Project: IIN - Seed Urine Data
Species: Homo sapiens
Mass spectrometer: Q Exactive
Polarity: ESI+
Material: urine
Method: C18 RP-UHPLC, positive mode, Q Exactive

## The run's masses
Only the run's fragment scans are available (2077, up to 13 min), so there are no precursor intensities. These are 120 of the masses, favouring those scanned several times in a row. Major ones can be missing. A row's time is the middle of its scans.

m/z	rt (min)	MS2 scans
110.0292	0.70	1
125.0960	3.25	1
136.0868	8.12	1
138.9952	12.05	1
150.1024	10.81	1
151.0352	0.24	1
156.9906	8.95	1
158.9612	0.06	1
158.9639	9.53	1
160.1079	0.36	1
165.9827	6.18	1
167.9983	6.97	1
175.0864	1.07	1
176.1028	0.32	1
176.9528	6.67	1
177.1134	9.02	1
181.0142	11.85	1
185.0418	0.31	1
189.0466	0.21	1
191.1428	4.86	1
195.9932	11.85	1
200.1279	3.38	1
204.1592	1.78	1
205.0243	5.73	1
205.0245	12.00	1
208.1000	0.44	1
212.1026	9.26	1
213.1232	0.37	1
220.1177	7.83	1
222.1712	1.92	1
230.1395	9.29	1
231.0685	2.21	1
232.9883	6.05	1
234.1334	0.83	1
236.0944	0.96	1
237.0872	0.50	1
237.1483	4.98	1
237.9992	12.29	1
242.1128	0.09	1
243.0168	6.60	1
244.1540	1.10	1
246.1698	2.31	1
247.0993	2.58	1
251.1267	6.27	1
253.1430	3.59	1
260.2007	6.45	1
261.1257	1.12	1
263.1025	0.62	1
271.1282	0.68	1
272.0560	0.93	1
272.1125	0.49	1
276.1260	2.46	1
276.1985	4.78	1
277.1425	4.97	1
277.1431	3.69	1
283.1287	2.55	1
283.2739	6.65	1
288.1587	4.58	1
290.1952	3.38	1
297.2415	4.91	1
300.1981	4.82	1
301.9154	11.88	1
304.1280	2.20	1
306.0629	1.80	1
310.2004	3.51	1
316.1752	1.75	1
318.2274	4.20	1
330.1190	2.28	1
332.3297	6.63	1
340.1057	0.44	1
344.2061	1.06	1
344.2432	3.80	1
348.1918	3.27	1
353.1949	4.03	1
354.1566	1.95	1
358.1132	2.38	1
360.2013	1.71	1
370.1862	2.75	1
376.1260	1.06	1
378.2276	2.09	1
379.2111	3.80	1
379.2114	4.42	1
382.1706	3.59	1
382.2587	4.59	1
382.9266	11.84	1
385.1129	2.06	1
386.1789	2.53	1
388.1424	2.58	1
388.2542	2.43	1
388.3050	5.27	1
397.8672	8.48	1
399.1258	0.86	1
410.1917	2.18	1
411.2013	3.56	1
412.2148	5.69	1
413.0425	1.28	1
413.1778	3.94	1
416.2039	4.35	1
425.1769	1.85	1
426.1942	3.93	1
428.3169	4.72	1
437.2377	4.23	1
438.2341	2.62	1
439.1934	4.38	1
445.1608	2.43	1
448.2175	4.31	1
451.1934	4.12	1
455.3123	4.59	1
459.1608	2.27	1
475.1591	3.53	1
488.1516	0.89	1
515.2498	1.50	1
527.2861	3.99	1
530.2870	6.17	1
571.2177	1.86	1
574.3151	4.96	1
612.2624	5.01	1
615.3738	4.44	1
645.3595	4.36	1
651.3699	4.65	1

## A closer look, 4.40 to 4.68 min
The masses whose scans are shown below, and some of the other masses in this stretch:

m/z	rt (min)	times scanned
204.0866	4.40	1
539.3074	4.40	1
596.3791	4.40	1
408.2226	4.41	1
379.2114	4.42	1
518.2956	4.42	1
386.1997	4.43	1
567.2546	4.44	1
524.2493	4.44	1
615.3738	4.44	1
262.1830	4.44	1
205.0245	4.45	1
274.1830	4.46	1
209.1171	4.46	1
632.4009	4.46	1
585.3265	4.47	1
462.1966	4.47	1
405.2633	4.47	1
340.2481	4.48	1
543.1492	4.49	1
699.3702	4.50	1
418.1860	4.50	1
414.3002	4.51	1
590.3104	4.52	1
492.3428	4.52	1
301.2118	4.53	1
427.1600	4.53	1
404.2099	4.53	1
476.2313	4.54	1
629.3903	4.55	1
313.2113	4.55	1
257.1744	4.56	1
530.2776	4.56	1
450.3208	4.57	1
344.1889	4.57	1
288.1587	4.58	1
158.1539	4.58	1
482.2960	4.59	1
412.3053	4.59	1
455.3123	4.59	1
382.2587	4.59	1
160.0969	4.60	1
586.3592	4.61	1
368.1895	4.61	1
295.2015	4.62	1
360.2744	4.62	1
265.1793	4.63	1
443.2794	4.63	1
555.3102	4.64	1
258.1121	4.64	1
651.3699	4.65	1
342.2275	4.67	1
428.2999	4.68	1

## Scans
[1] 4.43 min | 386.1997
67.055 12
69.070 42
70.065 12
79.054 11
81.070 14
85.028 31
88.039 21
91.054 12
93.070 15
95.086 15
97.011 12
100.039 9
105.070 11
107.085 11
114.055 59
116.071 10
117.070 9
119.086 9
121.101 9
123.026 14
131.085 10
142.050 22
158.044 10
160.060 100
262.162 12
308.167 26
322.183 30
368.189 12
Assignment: Mass differences fit H2O to 368.189, CH2O2 + H2O to 322.183. Best ion formula, uncertain: C19H32NO5S+.

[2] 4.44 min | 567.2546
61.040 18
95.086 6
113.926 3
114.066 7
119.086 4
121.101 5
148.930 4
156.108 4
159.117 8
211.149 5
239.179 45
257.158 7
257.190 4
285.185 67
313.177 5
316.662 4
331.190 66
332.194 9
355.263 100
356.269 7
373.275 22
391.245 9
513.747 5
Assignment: By mass alone: 159.117 C12H15+, 114.066 C4H8N3O+, 95.086 C7H11+. No formula scored well. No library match.

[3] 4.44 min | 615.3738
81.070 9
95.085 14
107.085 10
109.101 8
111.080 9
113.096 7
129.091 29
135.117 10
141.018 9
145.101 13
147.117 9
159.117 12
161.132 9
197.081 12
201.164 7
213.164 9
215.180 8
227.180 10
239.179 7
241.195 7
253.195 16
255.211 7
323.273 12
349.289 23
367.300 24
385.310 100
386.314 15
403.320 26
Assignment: C32H55O11+; most likely C32H54O11 as [M+H]+. No structure assigned.

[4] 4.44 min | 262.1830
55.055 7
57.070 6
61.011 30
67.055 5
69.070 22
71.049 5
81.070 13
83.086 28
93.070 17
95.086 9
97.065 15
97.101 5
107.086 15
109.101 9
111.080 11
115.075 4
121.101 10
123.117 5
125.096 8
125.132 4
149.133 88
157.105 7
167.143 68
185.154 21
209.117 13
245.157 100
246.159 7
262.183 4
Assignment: Ion C13H28NO2S+; neutral C13H27NO2S, RDBE 1; structure open.

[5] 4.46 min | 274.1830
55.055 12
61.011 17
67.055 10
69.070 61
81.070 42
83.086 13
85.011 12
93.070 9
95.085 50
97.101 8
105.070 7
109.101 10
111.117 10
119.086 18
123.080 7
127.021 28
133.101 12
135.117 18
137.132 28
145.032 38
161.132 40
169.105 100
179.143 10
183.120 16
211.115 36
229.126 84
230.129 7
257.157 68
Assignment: Ion formula C14H28NO2S+; adduct and structure open.

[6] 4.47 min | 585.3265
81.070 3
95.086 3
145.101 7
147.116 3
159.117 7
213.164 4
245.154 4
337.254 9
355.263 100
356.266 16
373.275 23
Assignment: Level 3: C30H48O11 | [M+H]+ | Cholic acid glucuronide or isomer | CC(CCC(=O)O)C1CCC2C3C(O)CC4CC(OC5OC(C(=O)O)C(O)C(O)C5O)CCC4(C)C3CC(O)C12C

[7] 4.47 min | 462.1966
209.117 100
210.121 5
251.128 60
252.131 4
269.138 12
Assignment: C20H32NO11+; most likely C20H28O11 as [M+NH4]+. No structure assigned.

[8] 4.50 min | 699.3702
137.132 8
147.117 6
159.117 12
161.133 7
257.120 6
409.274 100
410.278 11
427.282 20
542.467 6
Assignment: By mass alone: 159.117 C12H15+, 147.117 C11H15+, 137.132 C10H17+. Ranked ion formulas (unconfirmed): C41H49F2N4O4+ 0.43; C38H50F3N4O5+ 0.43. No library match.

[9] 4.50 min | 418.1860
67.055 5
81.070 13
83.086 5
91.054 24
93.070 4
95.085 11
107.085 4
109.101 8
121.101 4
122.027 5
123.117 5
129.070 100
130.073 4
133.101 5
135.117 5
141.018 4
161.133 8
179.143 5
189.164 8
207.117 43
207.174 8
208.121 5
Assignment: Best ion formula, uncertain: C22H28NO7+.

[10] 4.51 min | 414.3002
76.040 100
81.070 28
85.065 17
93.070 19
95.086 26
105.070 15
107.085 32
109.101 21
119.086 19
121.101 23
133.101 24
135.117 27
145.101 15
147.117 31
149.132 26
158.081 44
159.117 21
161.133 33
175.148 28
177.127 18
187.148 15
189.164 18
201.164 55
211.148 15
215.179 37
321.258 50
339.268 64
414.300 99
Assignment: Ion formula C26H40NO3+; adduct and structure open. Likely class: Steroids and steroid derivatives. Possibly formed in the source.

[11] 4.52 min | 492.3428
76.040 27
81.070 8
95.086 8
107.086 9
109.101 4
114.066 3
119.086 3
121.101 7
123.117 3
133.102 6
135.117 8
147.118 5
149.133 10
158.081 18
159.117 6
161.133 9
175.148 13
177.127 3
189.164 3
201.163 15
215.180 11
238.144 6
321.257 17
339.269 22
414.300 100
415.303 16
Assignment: C27H46N3O5+; most likely C27H45N3O5 as [M+H]+. No structure assigned.
Possible structures for C27H45N3O5 [M+H]+ (probability):
CC(CCC(=O)NCC(=O)O)C1CCC2C3C(O)CC4CC(NC(N)=O)CCC4(C)C3CCC12C (in silico) (15%)
none of these (85%)

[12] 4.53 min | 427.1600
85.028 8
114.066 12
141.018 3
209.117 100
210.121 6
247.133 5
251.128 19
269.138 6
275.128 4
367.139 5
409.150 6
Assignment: Ion formula C20H27O10+; adduct and structure open.

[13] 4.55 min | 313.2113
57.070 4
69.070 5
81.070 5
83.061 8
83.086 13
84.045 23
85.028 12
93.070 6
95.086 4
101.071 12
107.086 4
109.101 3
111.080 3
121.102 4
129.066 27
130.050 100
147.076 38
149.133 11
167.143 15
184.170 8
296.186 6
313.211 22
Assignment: Ion formula C16H29N2O4+; adduct and structure open. Likely class: Carboxylic acids and derivatives.

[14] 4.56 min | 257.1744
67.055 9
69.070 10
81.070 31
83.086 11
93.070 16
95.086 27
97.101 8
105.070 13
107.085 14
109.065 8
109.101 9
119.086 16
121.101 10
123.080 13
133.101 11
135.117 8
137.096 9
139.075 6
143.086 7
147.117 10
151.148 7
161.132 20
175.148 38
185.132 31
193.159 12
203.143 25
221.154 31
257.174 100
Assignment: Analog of Brassylic acid (O=C(O)CCCCCCCCCCCC(=O)O); mass difference +12.0000, +C. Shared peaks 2, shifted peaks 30. So [M+H]+ of C14H24O4. The scaffold is a hypothesis.

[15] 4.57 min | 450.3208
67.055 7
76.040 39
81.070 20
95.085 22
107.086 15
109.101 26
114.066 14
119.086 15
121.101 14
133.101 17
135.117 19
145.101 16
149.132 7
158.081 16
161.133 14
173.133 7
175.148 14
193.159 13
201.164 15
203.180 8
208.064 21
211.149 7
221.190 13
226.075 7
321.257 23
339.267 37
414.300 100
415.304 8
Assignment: Tentative: Glycoursodeoxycholic acid (C26H43NO5, [M+H]+), CC(CCC(=O)NCC(=O)O)C1CCC2C3C(O)CC4CC(O)CCC4(C)C3CCC12C, or a close isomer. Could also be glycodeoxycholic acid (CC(CCC(=O)NCC(=O)O)C1CCC2C3CCC4CC(O)CCC4(C)C3CC(O)C12C).

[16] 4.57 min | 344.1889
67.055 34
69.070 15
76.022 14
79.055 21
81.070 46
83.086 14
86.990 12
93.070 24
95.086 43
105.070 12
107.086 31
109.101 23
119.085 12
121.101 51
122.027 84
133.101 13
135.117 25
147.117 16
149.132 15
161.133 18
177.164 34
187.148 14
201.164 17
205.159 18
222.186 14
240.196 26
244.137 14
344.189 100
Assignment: Ion formula C17H30NO4S+; adduct and structure open. Likely class: Carboxylic acids and derivatives.

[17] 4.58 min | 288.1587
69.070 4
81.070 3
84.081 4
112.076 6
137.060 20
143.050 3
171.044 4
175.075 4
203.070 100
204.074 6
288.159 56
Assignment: Ion formula C17H22NO3+; adduct and structure open. Likely class: Phenols.

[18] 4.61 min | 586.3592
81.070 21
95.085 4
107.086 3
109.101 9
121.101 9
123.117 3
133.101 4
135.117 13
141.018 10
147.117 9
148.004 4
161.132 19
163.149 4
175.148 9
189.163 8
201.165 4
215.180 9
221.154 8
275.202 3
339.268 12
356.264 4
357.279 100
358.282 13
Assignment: C30H52NO10+; most likely C30H48O10 as [M+NH4]+. No structure assigned.
Possible structures for C30H48O10 [M+NH4]+ (probability):
CC(CCC(=O)O)C1CCC2C3C(O)CC4CC(OC5OC(C(=O)O)C(O)C(O)C5O)CCC4(C)C3CCC12C (14%)
chenodeoxycholoyl-24-O-(beta-glucuronate), CC(CCC(=O)OC1OC(C(=O)O)C(O)C(O)C1O)C1CCC2C3C(O)CC4CC(O)CCC4(C)C3CCC12C (11%)
hyodeoxycholate 6-O-(beta-glucuronate), CC(CCC(=O)O)C1CCC2C3CC(OC4OC(C(=O)O)C(O)C(O)C4O)C4CC(O)CCC4(C)C3CCC12C (6%)
deoxycholic acid 3-glucuronide, CC(CCC(=O)O)C1CCC2C3CCC4CC(OC5OC(C(=O)O)C(O)C(O)C5O)CCC4(C)C3CC(O)C12C (5%)
none of these (64%)

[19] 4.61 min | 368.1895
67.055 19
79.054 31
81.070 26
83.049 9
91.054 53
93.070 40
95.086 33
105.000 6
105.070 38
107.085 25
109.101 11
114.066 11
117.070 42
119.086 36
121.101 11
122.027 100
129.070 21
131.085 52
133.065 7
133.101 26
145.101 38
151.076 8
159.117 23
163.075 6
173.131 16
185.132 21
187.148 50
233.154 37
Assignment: C19H30NO4S+; most likely C19H29NO4S as [M+H]+. No structure assigned.

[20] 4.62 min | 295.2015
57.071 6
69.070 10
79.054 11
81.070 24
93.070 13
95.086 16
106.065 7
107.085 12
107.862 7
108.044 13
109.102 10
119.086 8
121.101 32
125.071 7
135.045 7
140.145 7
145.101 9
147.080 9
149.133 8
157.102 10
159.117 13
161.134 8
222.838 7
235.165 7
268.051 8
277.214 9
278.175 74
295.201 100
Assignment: Best ion formula, uncertain: C16H27N2O3+.

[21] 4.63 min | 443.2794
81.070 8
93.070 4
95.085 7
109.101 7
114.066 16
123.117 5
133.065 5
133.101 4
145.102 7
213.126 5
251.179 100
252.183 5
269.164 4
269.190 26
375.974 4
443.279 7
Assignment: By mass alone: 145.102 C11H13+, 114.066 C4H8N3O+, 109.101 C8H13+, 95.085 C7H11+, 81.070 C6H9+. Ranked ion formulas (unconfirmed): C28H35N4O+ 0.44. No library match.

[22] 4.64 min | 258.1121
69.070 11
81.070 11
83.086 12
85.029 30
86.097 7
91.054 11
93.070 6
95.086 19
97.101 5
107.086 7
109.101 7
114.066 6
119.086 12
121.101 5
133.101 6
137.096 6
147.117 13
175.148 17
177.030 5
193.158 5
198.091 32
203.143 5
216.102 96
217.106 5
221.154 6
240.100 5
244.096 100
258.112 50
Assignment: C15H16NO3+; most likely C15H15NO3 as [M+H]+. No structure assigned.

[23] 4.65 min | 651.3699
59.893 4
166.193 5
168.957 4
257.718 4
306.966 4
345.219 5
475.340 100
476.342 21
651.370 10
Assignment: Mass differences fit C6H8O6 to 475.340. Best ion formula, uncertain: C33H56NaO11+.

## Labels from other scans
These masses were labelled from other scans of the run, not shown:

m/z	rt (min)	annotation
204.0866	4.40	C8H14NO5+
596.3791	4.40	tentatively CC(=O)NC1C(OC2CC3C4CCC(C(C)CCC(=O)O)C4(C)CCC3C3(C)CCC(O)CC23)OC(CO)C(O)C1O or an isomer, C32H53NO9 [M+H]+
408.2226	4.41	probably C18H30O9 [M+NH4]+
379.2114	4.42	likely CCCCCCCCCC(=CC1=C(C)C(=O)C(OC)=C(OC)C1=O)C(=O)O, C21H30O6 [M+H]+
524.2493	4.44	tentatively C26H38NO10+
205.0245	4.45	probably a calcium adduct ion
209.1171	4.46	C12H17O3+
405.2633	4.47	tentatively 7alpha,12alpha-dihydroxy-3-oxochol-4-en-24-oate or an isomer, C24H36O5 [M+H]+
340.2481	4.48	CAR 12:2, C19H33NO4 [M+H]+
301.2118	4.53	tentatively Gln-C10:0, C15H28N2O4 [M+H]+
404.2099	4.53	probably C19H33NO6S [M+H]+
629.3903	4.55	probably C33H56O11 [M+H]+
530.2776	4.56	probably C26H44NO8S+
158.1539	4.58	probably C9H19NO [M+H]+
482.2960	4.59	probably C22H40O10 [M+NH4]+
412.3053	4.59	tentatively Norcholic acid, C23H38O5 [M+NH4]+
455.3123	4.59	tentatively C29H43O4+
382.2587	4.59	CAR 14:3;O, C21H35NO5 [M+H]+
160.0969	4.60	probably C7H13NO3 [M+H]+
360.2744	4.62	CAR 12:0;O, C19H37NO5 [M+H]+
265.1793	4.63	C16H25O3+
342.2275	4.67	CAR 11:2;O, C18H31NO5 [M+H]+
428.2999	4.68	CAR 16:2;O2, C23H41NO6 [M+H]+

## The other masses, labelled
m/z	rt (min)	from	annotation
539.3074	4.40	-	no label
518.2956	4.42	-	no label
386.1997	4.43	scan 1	tentatively C19H32NO5S+
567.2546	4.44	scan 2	no label
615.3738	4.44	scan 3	probably C32H54O11 [M+H]+
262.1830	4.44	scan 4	C13H28NO2S+
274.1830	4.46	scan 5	C14H28NO2S+
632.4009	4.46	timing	probably [M+NH4]+ of the molecule that gives 615.3738 (C32H54O11)
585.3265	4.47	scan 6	tentatively Cholic acid glucuronide or an isomer, C30H48O11 [M+H]+
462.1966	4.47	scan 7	probably C20H28O11 [M+NH4]+
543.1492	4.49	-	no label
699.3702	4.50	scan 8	no label
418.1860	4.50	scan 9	tentatively C22H28NO7+
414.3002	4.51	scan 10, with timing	probably [M+H-2H2O]+ of the molecule that gives 450.3208 (tentatively Glycoursodeoxycholic acid or an isomer)
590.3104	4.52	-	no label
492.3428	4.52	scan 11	probably C27H45N3O5 [M+H]+
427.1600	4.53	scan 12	C20H27O10+
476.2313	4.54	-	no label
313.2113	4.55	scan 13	C16H29N2O4+
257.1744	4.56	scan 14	probably C14H24O4 [M+H]+
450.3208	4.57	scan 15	tentatively Glycoursodeoxycholic acid or an isomer, C26H43NO5 [M+H]+
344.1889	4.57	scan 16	C17H30NO4S+
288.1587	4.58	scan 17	C17H22NO3+
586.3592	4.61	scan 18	probably C30H48O10 [M+NH4]+
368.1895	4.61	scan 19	probably C19H29NO4S [M+H]+
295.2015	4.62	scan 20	tentatively C16H27N2O3+
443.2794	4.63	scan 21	no label
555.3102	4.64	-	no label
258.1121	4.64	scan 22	probably C15H15NO3 [M+H]+
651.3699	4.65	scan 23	tentatively C33H56NaO11+

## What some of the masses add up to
- At 4.44 min, 2 masses probably come from one molecule, C32H54O11: 615.3738 [M+H]+ and 632.4009 [M+NH4]+.
- At 4.57 min, 2 masses probably come from one molecule, tentatively Glycoursodeoxycholic acid or an isomer (C26H43NO5): 450.3208 [M+H]+ and 414.3002 [M+H-2H2O]+.